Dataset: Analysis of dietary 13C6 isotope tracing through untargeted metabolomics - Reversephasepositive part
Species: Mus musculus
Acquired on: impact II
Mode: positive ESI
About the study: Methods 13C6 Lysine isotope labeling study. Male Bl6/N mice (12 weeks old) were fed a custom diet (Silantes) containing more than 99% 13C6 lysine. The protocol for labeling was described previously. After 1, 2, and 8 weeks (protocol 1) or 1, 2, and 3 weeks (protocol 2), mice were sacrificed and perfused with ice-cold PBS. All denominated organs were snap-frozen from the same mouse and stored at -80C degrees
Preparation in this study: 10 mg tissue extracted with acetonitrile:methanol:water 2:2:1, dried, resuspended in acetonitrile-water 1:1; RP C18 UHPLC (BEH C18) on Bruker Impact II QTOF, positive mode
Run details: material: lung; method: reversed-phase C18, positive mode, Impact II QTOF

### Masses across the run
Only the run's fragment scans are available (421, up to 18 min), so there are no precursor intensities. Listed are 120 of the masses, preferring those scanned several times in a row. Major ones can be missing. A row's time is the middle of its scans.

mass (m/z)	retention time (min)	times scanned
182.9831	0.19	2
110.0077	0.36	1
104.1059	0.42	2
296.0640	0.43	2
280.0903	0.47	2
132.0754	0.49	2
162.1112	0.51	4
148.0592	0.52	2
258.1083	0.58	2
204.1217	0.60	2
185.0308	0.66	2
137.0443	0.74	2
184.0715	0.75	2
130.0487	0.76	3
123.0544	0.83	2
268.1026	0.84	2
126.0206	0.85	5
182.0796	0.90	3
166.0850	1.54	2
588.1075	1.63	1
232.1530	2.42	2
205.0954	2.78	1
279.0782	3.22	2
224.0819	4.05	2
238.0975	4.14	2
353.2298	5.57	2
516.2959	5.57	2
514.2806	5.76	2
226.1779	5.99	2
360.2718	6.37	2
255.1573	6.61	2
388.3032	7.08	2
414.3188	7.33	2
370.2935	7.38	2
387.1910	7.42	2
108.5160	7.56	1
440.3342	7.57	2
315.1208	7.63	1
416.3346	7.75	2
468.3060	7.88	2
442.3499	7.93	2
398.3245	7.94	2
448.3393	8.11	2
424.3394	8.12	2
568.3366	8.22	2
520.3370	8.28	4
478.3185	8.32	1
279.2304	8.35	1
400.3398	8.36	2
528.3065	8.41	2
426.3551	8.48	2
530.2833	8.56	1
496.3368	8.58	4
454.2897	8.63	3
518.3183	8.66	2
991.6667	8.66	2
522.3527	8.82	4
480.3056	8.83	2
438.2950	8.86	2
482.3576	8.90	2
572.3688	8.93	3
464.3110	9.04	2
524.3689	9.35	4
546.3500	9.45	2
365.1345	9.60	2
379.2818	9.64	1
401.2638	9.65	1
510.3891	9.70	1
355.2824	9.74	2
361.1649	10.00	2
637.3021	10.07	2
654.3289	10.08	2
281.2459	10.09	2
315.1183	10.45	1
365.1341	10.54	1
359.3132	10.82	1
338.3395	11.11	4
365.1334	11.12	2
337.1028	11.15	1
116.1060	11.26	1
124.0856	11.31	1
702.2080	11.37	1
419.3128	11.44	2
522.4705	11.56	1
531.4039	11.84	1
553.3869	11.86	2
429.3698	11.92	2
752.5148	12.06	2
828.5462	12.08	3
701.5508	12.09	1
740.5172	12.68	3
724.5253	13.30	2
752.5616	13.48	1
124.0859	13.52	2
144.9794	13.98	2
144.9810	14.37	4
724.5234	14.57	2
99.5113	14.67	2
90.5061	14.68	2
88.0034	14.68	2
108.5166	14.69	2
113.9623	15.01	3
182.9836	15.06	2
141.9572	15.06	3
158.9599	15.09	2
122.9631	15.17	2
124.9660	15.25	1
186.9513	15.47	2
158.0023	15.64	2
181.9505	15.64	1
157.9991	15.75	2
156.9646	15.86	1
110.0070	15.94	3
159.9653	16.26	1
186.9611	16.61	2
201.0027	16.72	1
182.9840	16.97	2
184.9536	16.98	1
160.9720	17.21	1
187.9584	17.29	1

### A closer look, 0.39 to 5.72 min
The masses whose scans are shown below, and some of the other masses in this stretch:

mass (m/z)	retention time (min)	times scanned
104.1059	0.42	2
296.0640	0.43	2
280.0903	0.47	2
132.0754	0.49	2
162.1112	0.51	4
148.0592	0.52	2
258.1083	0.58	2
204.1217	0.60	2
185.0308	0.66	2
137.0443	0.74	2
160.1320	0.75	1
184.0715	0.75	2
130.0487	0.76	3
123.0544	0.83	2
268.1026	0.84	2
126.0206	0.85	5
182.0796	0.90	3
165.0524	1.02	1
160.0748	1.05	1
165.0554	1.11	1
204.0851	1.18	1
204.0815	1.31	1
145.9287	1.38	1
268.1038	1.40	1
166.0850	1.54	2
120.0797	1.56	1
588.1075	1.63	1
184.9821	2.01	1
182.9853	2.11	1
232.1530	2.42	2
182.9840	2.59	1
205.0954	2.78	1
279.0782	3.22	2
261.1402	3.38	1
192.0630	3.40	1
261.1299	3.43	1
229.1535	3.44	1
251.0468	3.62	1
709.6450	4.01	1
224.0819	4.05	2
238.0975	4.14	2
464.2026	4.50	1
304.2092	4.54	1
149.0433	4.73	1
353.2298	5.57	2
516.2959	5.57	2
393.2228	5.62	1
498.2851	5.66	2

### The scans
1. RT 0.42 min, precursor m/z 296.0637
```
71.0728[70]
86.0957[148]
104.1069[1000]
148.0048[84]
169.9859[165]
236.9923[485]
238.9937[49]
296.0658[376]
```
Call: [M+K]+ of C8H20NO6P: Glycero-3-phosphocholine, C[N+](C)(C)CCOP(=O)([O-])OCC(O)CO.
Possible structures for C8H20NO6P [M+K]+ (probability): Glycero-3-phosphocholine, C[N+](C)(C)CCOP(=O)([O-])OCC(O)CO 0.92 | not listed 0.08
Annotated peaks: 86.0957 C5H12N+ | 104.1069 C5H14NO+ choline | 236.9923 C5H11KO6P+ (piece *CCOP(=O)([O-])OCC(O)CO) | 296.0658 C8H20KNO6P+ precursor

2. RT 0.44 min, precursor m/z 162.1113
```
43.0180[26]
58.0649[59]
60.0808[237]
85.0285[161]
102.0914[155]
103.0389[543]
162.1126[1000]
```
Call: Ion formula C7H16NO3+; adduct and structure open. Likely class: Organonitrogen compounds.
Annotated peaks: 43.0180 C2H3O+ | 58.0649 C3H8N+ | 60.0808 C3H10N+ | 85.0285 C4H5O2+ | 102.0914 C5H12NO+ loss of C2H4O2 | 103.0389 C4H7O3+ loss of C3H9N | 162.1126 C7H16NO3+ precursor

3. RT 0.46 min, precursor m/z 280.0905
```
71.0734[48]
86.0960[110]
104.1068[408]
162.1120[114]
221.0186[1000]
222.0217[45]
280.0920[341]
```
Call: Comes out with scan 1, and together they fit one molecule, C8H20NO6P, as [M+K]+ there and [M+Na]+ here. [M+Na]+ of C8H20NO6P: Glycero-3-phosphocholine, C[N+](C)(C)CCOP(=O)([O-])OCC(O)CO. Likely class: Glycerophospholipids.
Possible structures for C8H20NO6P [M+Na]+ (probability): Glycero-3-phosphocholine, C[N+](C)(C)CCOP(=O)([O-])OCC(O)CO 0.96 | not listed 0.04
Annotated peaks: 86.0960 C5H12N+ | 104.1068 C5H14NO+ choline | 162.1120 C7H16NO3+ | 221.0186 C5H11NaO6P+ (piece *CCOP(=O)([O-])OCC(O)CO) | 280.0920 C8H20NNaO6P+ precursor

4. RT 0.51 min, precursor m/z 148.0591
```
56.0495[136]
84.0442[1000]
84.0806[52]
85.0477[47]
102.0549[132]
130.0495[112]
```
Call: [M+H]+ of C5H9NO4: glutamic acid, NC(CCC(=O)O)C(=O)O.
Possible structures for C5H9NO4 [M+H]+ (probability): glutamic acid, NC(CCC(=O)O)C(=O)O 0.93 | not listed 0.07
Annotated peaks: 56.0495 C3H6N+ loss of C2H4O4 | 84.0442 C4H6NO+ loss of CH2O2 + H2O | 102.0549 C4H8NO2+ loss of CH2O2 | 130.0495 C5H8NO3+ loss of H2O

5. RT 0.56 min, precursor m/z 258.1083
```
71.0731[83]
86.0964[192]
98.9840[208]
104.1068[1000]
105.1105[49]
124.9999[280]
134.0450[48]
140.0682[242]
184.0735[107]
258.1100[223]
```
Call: [M]+ of Glycero-3-phosphocholine (C8H21NO6P); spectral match. C[N+](C)(C)CCOP(=O)(O)OCC(O)CO.
Annotated peaks: 86.0964 C5H12N+ | 98.9840 H4O4P+ | 104.1068 C5H14NO+ | 124.9999 C2H6O4P+ | 184.0735 C5H15NO4P+ loss of C3H6O2 | 258.1100 C8H21NO6P+ precursor

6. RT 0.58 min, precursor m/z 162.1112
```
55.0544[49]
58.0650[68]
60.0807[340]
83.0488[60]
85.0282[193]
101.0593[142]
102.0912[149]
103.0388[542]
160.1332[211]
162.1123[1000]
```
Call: [M]+ of C7H16NO3: Carnitine, C[N+](C)(C)CC(O)CC(=O)O.
Possible structures for C7H16NO3 [M]+ (probability): Carnitine, C[N+](C)(C)CC(O)CC(=O)O 0.97 | not listed 0.03
Annotated peaks: 55.0544 C4H7+ | 58.0650 C3H8N+ dimethyliminium | 60.0807 C3H10N+ protonated trimethylamine | 83.0488 C5H7O+ | 85.0282 C4H5O2+ acylcarnitine marker | 101.0593 C5H9O2+ loss of C2H7NO | 102.0912 C5H12NO+ loss of C2H4O2 | 103.0388 C4H7O3+ (piece *CC(O)CC(=O)O) | 162.1123 C7H16NO3+ precursor

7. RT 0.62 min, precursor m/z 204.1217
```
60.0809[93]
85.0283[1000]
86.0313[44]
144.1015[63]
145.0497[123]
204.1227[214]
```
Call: [M+H]+ of Acetylcarnitine (C9H17NO4); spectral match. CC(=O)OC(CC(=O)[O-])C[N+](C)(C)C.
Annotated peaks: 60.0809 C3H10N+ protonated trimethylamine | 85.0283 C4H5O2+ acylcarnitine marker | 144.1015 C7H14NO2+ loss of C2H4O2 | 145.0497 C6H9O4+ loss of C3H9N | 204.1227 C9H18NO4+ precursor

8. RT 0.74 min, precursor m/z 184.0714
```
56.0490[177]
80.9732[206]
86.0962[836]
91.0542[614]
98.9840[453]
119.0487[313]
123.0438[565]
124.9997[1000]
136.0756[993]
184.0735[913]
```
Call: [M]+ of C5H15NO4P: Phosphocholine, C[N+](C)(C)CCOP(=O)([O-])O.
Possible structures for C5H14NO4P [M]+ (probability): Phosphocholine, C[N+](C)(C)CCOP(=O)([O-])O 0.94 | not listed 0.06
Annotated peaks: 56.0490 C3H6N+ | 80.9732 H2O3P+ | 86.0962 C5H12N+ loss of H3PO4 | 98.9840 H4O4P+ loss of C5H11N | 124.9997 C2H6O4P+ loss of C3H9N | 184.0735 C5H15NO4P+ precursor

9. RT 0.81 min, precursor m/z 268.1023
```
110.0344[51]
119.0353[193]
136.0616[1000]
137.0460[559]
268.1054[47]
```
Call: Level 2: Adenosine | C10H13N5O4 | [M+H]+ | Nc1ncnc2c1ncn2C1OC(CO)C(O)C1O.
Annotated peaks: 119.0353 C5H3N4+ | 136.0616 C5H6N5+ protonated adenine | 137.0460 C5H5N4O+ | 268.1054 C10H14N5O4+ precursor

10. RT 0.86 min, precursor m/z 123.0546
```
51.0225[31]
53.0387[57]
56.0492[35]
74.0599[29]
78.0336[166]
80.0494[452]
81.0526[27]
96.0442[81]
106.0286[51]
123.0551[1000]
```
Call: Neutral formula C6H6N2O ([M+H]+); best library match Nicotinamide, SMILES NC(=O)c1cccnc1.
Annotated peaks: 51.0225 C4H3+ loss of C2H4N2O | 53.0387 C4H5+ loss of C2H2N2O | 78.0336 C5H4N+ loss of CH3NO | 80.0494 C5H6N+ loss of HNCO | 96.0442 C5H6NO+ loss of HCN | 106.0286 C6H4NO+ loss of NH3 | 123.0551 C6H7N2O+ precursor

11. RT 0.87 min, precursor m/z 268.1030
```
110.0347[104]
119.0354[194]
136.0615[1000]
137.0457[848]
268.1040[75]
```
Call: C10H13N5O4, [M+H]+: Adenosine or an isomer (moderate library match). C1(CO)OC(n2cnc3c(N)ncnc32)C(O)C1O.
Annotated peaks: 119.0354 C5H3N4+ | 136.0615 C5H6N5+ | 137.0457 C5H5N4O+ | 268.1040 C10H14N5O4+ precursor

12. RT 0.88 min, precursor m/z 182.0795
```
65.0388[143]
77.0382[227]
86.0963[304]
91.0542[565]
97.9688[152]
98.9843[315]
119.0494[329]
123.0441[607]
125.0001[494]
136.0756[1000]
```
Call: [M+H]+ of C9H11NO3. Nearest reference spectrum Tyrosine, NC(Cc1ccc(O)cc1)C(=O)O; the fit is partial, so an isomer is as likely.
Annotated peaks: 65.0388 C5H5+ | 77.0382 C6H5+ | 91.0542 C7H7+ loss of C2H5NO3 | 119.0494 C8H7O+ loss of CH5NO2 | 123.0441 C7H7O2+ loss of C2H5NO | 136.0756 C8H10NO+ loss of CH2O2

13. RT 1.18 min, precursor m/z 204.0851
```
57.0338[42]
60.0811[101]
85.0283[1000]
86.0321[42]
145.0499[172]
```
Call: Ion formula C8H14NO5+; adduct and structure open.
Annotated peaks: 57.0338 C3H5O+ | 60.0811 C3H10N+ | 85.0283 C4H5O2+ | 145.0499 C6H9O4+ loss of C2H5NO

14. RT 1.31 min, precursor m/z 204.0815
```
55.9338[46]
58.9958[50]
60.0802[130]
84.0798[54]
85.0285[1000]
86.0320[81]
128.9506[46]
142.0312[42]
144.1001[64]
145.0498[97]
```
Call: Low-mass fragments fit 85.0285 C4H5O2+, 60.0802 C3H10N+. Often a marker: 85.0285 (the acylcarnitine marker); isomers are possible.

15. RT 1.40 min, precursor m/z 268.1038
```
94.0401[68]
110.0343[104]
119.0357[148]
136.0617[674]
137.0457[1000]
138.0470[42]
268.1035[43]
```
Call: Tentative: Adenosine (C10H13N5O4, [M+H]+), Nc1ncnc2c1ncn2C1OC(CO)C(O)C1O, or a close isomer.
Annotated peaks: 94.0401 C4H4N3+ | 119.0357 C5H3N4+ | 136.0617 C5H6N5+ | 137.0457 C5H5N4O+ | 268.1035 C10H14N5O4+ precursor

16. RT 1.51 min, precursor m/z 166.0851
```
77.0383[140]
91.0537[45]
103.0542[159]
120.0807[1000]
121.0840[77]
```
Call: [M+H]+ of C9H11NO2: Phenylalanine, NC(Cc1ccccc1)C(=O)O. Likely class: Carboxylic acids and derivatives.
Possible structures for C9H11NO2 [M+H]+ (probability): Phenylalanine, NC(Cc1ccccc1)C(=O)O 0.94 | not listed 0.06
Annotated peaks: 77.0383 C6H5+ phenyl | 91.0537 C7H7+ benzyl/tropylium | 103.0542 C8H7+ loss of CH5NO2 | 120.0807 C8H10N+ phenylalanine immonium

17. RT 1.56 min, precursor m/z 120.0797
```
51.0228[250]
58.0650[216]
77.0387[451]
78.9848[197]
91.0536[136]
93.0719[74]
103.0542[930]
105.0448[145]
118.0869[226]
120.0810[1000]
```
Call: Ion formula C8H10N+; adduct and structure open. Possibly formed in the source.
Annotated peaks: 51.0228 C4H3+ loss of C4H7N | 77.0387 C6H5+ loss of C2H5N | 91.0536 C7H7+ loss of CH3N | 103.0542 C8H7+ loss of NH3 | 120.0810 C8H10N+ precursor

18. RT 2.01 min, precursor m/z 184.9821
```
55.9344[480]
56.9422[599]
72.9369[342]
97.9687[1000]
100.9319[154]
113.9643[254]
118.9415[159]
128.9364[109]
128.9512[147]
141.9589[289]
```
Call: Likely inorganic or metal-containing ion.

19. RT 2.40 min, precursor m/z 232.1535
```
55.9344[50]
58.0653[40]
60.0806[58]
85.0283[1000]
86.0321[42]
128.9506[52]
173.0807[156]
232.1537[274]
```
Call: CAR 4:0, C11H21NO4, [M+H]+ (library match).
Annotated peaks: 60.0806 C3H10N+ | 85.0283 C4H5O2+ | 173.0807 C8H13O4+ loss of C3H9N | 232.1537 C11H22NO4+ precursor

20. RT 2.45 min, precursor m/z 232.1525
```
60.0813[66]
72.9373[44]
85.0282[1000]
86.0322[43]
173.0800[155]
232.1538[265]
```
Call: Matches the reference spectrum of CAR 4:0: C11H21NO4, ion [M+H]+.
Annotated peaks: 60.0813 C3H10N+ | 85.0282 C4H5O2+ | 173.0800 C8H13O4+ loss of C3H9N | 232.1538 C11H22NO4+ precursor

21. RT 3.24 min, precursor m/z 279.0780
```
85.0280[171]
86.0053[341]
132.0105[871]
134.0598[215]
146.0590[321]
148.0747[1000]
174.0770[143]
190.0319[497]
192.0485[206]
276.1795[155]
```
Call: [M+H]+ of C13H14N2O3S; best candidate, uncertain: O=C(O)C1CSC(Cc2c[nH]c3ccc(O)cc23)N1.
Possible structures for C13H14N2O3S [M+H]+ (probability): O=C(O)C1CSC(Cc2c[nH]c3ccc(O)cc23)N1 0.65 | not listed 0.35
Annotated peaks: 85.0280 C4H5O2+ | 86.0053 C3H4NS+ | 132.0105 C4H6NO2S+ | 134.0598 C8H8NO+ | 146.0590 C9H8NO+ | 148.0747 C9H10NO+ | 190.0319 C10H8NOS+ loss of C3H7NO2 | 192.0485 C10H10NOS+ loss of C3H5NO2

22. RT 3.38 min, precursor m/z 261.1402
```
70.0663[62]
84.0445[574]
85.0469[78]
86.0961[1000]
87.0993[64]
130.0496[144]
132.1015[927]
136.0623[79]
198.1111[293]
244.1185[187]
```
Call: Low-mass fragments fit 86.0961 C5H12N+. Often a marker: 86.0961 (leucine or isoleucine immonium); isomers are possible.

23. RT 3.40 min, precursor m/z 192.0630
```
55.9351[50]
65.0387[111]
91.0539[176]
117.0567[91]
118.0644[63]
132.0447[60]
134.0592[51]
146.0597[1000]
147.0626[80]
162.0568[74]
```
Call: [M+H]+ of C10H9NO3; best candidate, uncertain: 5-hydroxyindole-3-acetic acid, O=C(O)Cc1c[nH]c2ccc(O)cc12.
Possible structures for C10H9NO3 [M+H]+ (probability): 5-hydroxyindole-3-acetic acid, O=C(O)Cc1c[nH]c2ccc(O)cc12 0.61 | not listed 0.39
Annotated peaks: 65.0387 C5H5+ | 91.0539 C7H7+ | 118.0644 C8H8N+ loss of C2H2O3 | 132.0447 C8H6NO+ loss of C2H4O2 | 134.0592 C8H8NO+ loss of C2H2O2 | 146.0597 C9H8NO+ loss of CH2O2

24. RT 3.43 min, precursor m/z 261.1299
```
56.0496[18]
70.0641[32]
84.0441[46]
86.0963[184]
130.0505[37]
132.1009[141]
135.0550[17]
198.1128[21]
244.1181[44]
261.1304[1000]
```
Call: Low-mass fragments fit 84.0441 C4H6NO+, 70.0641 C4H8N+, 56.0496 C3H6N+. Often a marker: 84.0441 (glutamate or glutamine fragment), 70.0641 (proline immonium); isomers are possible.

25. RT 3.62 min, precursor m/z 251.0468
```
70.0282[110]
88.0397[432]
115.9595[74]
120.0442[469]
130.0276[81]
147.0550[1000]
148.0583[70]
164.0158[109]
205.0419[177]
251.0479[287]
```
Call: Ion C11H11N2O3S+, likely [M+H]+ of C11H10N2O3S; structure open.
Possible structures for C11H10N2O3S [M+H]+ (probability): O=C(O)C1CSC2(N1)C(=O)Nc1ccccc12 0.26 | O=C(O)C1CSC2Nc3ccccc3C(=O)N21 (in silico) 0.09 | not listed 0.65
Annotated peaks: 70.0282 C3H4NO+ | 88.0397 C3H6NO2+ | 120.0442 C7H6NO+ | 147.0550 C8H7N2O+ | 164.0158 C8H6NOS+ loss of C3H5NO2 | 205.0419 C10H9N2OS+ loss of CH2O2 | 251.0479 C11H11N2O3S+ precursor

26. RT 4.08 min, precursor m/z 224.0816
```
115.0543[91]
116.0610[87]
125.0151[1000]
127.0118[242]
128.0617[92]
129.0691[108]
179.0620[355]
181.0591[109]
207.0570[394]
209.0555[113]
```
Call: Ion formula C12H15ClNO+; adduct and structure open. Likely class: Benzene and substituted derivatives.
Annotated peaks: 115.0543 C9H7+ | 125.0151 C7H6Cl+ loss of C5H9NO | 129.0691 C10H9+ loss of C2H6ClNO | 179.0620 C11H12Cl+ loss of CH3NO | 207.0570 C12H12ClO+ loss of NH3

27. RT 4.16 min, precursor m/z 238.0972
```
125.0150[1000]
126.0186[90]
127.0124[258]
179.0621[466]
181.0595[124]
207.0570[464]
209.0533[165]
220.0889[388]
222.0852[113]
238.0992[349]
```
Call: [M+H]+ of C13H16ClNO: Ketamine, CNC1(c2ccccc2Cl)CCCCC1=O.
Possible structures for C13H16ClNO [M+H]+ (probability): Ketamine, CNC1(c2ccccc2Cl)CCCCC1=O 0.91 | not listed 0.09
Annotated peaks: 125.0150 C7H6Cl+ chlorobenzyl | 179.0621 C11H12Cl+ loss of C2H5NO | 207.0570 C12H12ClO+ loss of CH5N | 220.0889 C13H15ClN+ loss of H2O | 238.0992 C13H17ClNO+ precursor

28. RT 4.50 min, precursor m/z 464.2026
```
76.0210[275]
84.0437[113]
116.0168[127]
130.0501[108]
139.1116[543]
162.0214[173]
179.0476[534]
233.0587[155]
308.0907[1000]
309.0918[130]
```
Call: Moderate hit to 4-hydroxynonenal glutathione, CCCCCC(O)C(CC=O)SCC(NC(=O)CCC(N)C(=O)O)C(=O)NCC(=O)O; C19H33N3O8S as [M+H]+. The formula is firmer than the structure.
Annotated peaks: 76.0210 C2H6NS+ | 84.0437 C4H6NO+ | 116.0168 C4H6NOS+ | 130.0501 C5H8NO3+ | 139.1116 C9H15O+ | 162.0214 C5H8NO3S+ | 308.0907 C10H18N3O6S+

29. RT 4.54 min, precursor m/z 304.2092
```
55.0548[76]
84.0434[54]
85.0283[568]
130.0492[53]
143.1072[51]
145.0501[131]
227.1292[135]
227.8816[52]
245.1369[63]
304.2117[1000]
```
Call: Ion formula C15H30NO5+; adduct and structure open. Likely class: Fatty Acyls.
Annotated peaks: 55.0548 C4H7+ | 84.0434 C4H6NO+ | 85.0283 C4H5O2+ | 130.0492 C5H8NO3+ | 143.1072 C8H15O2+ | 145.0501 C6H9O4+ | 245.1369 C12H21O5+ loss of C3H9N | 304.2117 C15H30NO5+ precursor

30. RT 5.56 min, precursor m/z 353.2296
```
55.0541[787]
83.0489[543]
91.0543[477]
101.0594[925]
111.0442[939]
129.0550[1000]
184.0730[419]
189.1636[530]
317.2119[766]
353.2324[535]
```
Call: Formula only (level 4): ion C20H33O5+; adduct uncertain.
Annotated peaks: 55.0541 C4H7+ | 83.0489 C5H7O+ | 91.0543 C7H7+ | 101.0594 C5H9O2+ | 111.0442 C6H7O2+ | 129.0550 C6H9O3+ | 189.1636 C14H21+ | 317.2119 C20H29O3+ loss of 2 H2O | 353.2324 C20H33O5+ precursor

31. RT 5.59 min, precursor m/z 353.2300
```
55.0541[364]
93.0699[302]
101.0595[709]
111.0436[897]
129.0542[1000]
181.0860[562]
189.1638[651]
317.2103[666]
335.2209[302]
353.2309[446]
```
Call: Ion formula C20H33O5+; adduct and structure open.
Annotated peaks: 55.0541 C4H7+ | 93.0699 C7H9+ | 101.0595 C5H9O2+ | 111.0436 C6H7O2+ | 129.0542 C6H9O3+ | 181.0860 C10H13O3+ | 189.1638 C14H21+ | 317.2103 C20H29O3+ loss of 2 H2O | 335.2209 C20H31O4+ loss of H2O | 353.2309 C20H33O5+ precursor

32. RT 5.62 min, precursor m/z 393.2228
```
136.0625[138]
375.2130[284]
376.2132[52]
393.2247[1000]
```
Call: Tentative composition C20H34NaO6+.
Possible structures for C20H34O6 [M+Na]+ (probability): 6-keto-PGF1a, CCCCCC(O)C=CC1C(O)CC(O)C1CC(=O)CCCCC(=O)O 0.27 | not listed 0.73
Annotated peaks: 375.2130 C20H32NaO5+ loss of H2O | 393.2247 C20H34NaO6+ precursor

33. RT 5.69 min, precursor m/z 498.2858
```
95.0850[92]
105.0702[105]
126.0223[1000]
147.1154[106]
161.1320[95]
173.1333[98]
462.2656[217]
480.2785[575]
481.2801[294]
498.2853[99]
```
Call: Ion formula C26H44NO6S+; adduct and structure open.
Annotated peaks: 95.0850 C7H11+ | 105.0702 C8H9+ | 126.0223 C2H8NO3S+ | 161.1320 C12H17+ | 173.1333 C13H17+ | 462.2656 C26H40NO4S+ loss of 2 H2O | 480.2785 C26H42NO5S+ loss of H2O | 498.2853 C26H44NO6S+ precursor

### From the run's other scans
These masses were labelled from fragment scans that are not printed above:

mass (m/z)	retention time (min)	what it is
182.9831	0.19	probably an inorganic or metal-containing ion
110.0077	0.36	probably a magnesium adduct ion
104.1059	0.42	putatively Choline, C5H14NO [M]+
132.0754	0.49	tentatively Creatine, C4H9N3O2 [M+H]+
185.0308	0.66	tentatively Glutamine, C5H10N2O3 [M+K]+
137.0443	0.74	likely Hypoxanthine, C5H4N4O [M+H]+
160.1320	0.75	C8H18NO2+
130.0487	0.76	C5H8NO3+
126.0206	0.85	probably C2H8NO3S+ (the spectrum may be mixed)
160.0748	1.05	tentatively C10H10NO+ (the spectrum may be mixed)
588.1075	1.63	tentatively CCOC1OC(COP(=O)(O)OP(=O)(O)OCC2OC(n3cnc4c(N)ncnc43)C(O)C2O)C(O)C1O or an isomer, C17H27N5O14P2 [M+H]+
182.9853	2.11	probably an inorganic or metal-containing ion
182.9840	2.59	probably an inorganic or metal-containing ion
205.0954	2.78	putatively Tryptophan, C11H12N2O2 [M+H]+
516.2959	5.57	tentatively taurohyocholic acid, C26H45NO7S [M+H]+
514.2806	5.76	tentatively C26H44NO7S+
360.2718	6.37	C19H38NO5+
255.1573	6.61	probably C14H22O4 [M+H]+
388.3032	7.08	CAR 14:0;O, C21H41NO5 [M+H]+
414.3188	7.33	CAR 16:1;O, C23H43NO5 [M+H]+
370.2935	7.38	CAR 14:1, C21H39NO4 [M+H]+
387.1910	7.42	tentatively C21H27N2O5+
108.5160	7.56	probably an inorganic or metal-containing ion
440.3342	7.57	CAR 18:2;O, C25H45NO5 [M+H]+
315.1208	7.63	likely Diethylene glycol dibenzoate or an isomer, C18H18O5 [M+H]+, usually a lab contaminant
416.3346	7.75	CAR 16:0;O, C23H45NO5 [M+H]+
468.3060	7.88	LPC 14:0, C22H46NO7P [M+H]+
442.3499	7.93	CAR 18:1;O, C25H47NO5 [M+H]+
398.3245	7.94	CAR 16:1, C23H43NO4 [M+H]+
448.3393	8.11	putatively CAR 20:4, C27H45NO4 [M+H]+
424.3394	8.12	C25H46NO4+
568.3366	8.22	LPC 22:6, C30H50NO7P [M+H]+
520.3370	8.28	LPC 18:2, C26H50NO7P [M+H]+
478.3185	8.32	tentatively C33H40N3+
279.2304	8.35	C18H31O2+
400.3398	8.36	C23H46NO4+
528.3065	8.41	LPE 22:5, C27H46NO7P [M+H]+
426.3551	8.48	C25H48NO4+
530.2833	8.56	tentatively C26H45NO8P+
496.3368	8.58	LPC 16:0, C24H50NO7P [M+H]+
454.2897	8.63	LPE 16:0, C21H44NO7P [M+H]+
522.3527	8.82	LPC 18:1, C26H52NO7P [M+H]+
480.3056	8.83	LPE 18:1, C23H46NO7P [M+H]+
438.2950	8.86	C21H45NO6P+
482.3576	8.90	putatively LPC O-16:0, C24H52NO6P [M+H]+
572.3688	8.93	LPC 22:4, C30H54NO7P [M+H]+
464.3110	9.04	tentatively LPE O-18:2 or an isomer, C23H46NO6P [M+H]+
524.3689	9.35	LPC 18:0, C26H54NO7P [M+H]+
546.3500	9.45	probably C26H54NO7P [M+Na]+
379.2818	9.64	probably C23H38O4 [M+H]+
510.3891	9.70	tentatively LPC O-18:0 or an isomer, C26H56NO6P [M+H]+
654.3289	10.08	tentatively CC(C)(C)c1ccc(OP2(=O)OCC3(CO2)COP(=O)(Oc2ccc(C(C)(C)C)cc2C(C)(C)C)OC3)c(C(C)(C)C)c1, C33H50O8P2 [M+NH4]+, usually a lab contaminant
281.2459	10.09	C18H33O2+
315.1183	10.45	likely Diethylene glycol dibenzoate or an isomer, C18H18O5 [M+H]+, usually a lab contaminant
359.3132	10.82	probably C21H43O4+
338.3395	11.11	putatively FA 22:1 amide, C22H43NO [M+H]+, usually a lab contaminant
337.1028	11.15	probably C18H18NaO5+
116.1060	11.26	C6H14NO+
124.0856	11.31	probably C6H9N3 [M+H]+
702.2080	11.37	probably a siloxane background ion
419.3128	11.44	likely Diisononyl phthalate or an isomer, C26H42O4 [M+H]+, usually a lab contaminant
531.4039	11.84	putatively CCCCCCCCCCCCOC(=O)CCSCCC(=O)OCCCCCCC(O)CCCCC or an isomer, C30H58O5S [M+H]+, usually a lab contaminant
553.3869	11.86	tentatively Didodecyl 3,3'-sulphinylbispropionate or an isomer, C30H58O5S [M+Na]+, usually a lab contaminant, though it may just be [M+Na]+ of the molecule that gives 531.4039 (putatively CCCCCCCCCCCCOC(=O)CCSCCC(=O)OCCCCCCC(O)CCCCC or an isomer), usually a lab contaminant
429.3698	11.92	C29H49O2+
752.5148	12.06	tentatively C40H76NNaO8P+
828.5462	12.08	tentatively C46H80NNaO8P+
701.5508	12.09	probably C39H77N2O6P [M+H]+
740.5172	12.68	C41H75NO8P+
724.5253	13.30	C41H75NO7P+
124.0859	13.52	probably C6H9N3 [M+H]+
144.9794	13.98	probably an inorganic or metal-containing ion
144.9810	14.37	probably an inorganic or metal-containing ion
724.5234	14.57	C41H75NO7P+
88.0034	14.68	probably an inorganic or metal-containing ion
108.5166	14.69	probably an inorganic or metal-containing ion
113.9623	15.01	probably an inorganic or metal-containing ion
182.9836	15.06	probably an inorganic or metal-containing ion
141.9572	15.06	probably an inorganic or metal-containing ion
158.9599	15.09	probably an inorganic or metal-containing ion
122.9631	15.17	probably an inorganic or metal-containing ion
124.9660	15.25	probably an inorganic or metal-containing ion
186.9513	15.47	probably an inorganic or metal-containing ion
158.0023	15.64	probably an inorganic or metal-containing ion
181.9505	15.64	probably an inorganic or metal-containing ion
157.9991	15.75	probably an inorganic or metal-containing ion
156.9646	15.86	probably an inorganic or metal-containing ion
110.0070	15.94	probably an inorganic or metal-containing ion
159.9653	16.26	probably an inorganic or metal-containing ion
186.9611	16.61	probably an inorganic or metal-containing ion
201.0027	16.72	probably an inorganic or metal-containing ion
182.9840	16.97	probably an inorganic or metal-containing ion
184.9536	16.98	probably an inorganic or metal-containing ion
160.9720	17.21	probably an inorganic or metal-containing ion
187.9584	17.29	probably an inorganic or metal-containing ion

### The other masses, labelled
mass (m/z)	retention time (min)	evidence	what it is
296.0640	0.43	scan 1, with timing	probably [M+K]+ of the molecule that gives 280.0903 (Glycero-3-phosphocholine)
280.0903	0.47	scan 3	Glycero-3-phosphocholine, C8H20NO6P [M+Na]+
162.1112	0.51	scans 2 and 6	Carnitine, C7H16NO3 [M]+
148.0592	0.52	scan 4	glutamic acid, C5H9NO4 [M+H]+
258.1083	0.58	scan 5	putatively Glycero-3-phosphocholine, C8H21NO6P [M]+
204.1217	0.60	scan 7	putatively Acetylcarnitine, C9H17NO4 [M+H]+
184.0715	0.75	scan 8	Phosphocholine, C5H15NO4P [M]+
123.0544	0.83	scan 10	putatively Nicotinamide, C6H6N2O [M+H]+
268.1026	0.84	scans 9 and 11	putatively Adenosine, C10H13N5O4 [M+H]+
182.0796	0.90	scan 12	tentatively Tyrosine or an isomer, C9H11NO3 [M+H]+
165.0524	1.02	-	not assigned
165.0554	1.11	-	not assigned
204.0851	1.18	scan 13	C8H14NO5+
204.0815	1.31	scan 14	not assigned
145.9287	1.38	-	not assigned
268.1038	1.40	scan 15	tentatively Adenosine or an isomer, C10H13N5O4 [M+H]+
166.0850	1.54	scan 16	Phenylalanine, C9H11NO2 [M+H]+
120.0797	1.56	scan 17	C8H10N+
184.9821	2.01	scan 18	probably an inorganic or metal-containing ion
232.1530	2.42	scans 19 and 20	putatively CAR 4:0, C11H21NO4 [M+H]+
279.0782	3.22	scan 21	tentatively O=C(O)C1CSC(Cc2c[nH]c3ccc(O)cc23)N1, C13H14N2O3S [M+H]+
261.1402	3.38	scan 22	not assigned
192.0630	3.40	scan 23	tentatively 5-hydroxyindole-3-acetic acid, C10H9NO3 [M+H]+
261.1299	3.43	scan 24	not assigned
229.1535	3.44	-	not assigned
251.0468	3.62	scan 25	probably C11H10N2O3S [M+H]+
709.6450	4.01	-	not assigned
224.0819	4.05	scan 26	C12H15ClNO+
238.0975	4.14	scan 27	Ketamine, C13H16ClNO [M+H]+
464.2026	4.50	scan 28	tentatively 4-hydroxynonenal glutathione or an isomer, C19H33N3O8S [M+H]+
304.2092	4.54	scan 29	C15H30NO5+
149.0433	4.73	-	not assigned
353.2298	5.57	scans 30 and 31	C20H33O5+
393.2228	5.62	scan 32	tentatively C20H34NaO6+
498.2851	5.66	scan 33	C26H44NO6S+
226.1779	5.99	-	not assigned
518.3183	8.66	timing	probably [M+Na]+ of the molecule that gives 496.3368 (LPC 16:0)
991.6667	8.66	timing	probably [2M+H]+ of the molecule that gives 496.3368 (LPC 16:0)
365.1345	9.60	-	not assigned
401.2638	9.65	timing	probably [M+Na]+ of the molecule that gives 379.2818 (C23H38O4)
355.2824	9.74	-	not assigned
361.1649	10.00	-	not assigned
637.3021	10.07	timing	probably [M+H]+ of the molecule that gives 654.3289 (C33H50O8P2), usually a lab contaminant
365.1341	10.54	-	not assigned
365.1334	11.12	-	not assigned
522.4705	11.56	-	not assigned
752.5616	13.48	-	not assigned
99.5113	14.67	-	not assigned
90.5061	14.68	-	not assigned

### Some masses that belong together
- At 0.47 min, 2 masses probably come from one molecule, Glycero-3-phosphocholine (C8H20NO6P): 280.0903 [M+Na]+ and 296.0640 [M+K]+.
- At 8.58 min, 3 masses probably come from one molecule, LPC 16:0 (C24H50NO7P): 496.3368 [M+H]+, 518.3183 [M+Na]+ and 991.6667 [2M+H]+.
- At 9.64 min, 2 masses probably come from one molecule, C23H38O4: 379.2818 [M+H]+ and 401.2638 [M+Na]+.
- At 10.08 min, 2 masses probably come from one molecule, tentatively CC(C)(C)c1ccc(OP2(=O)OCC3(CO2)COP(=O)(Oc2ccc(C(C)(C)C)cc2C(C)(C)C)OC3)c(C(C)(C)C)c1 (C33H50O8P2), usually a lab contaminant: 654.3289 [M+NH4]+ and 637.3021 [M+H]+.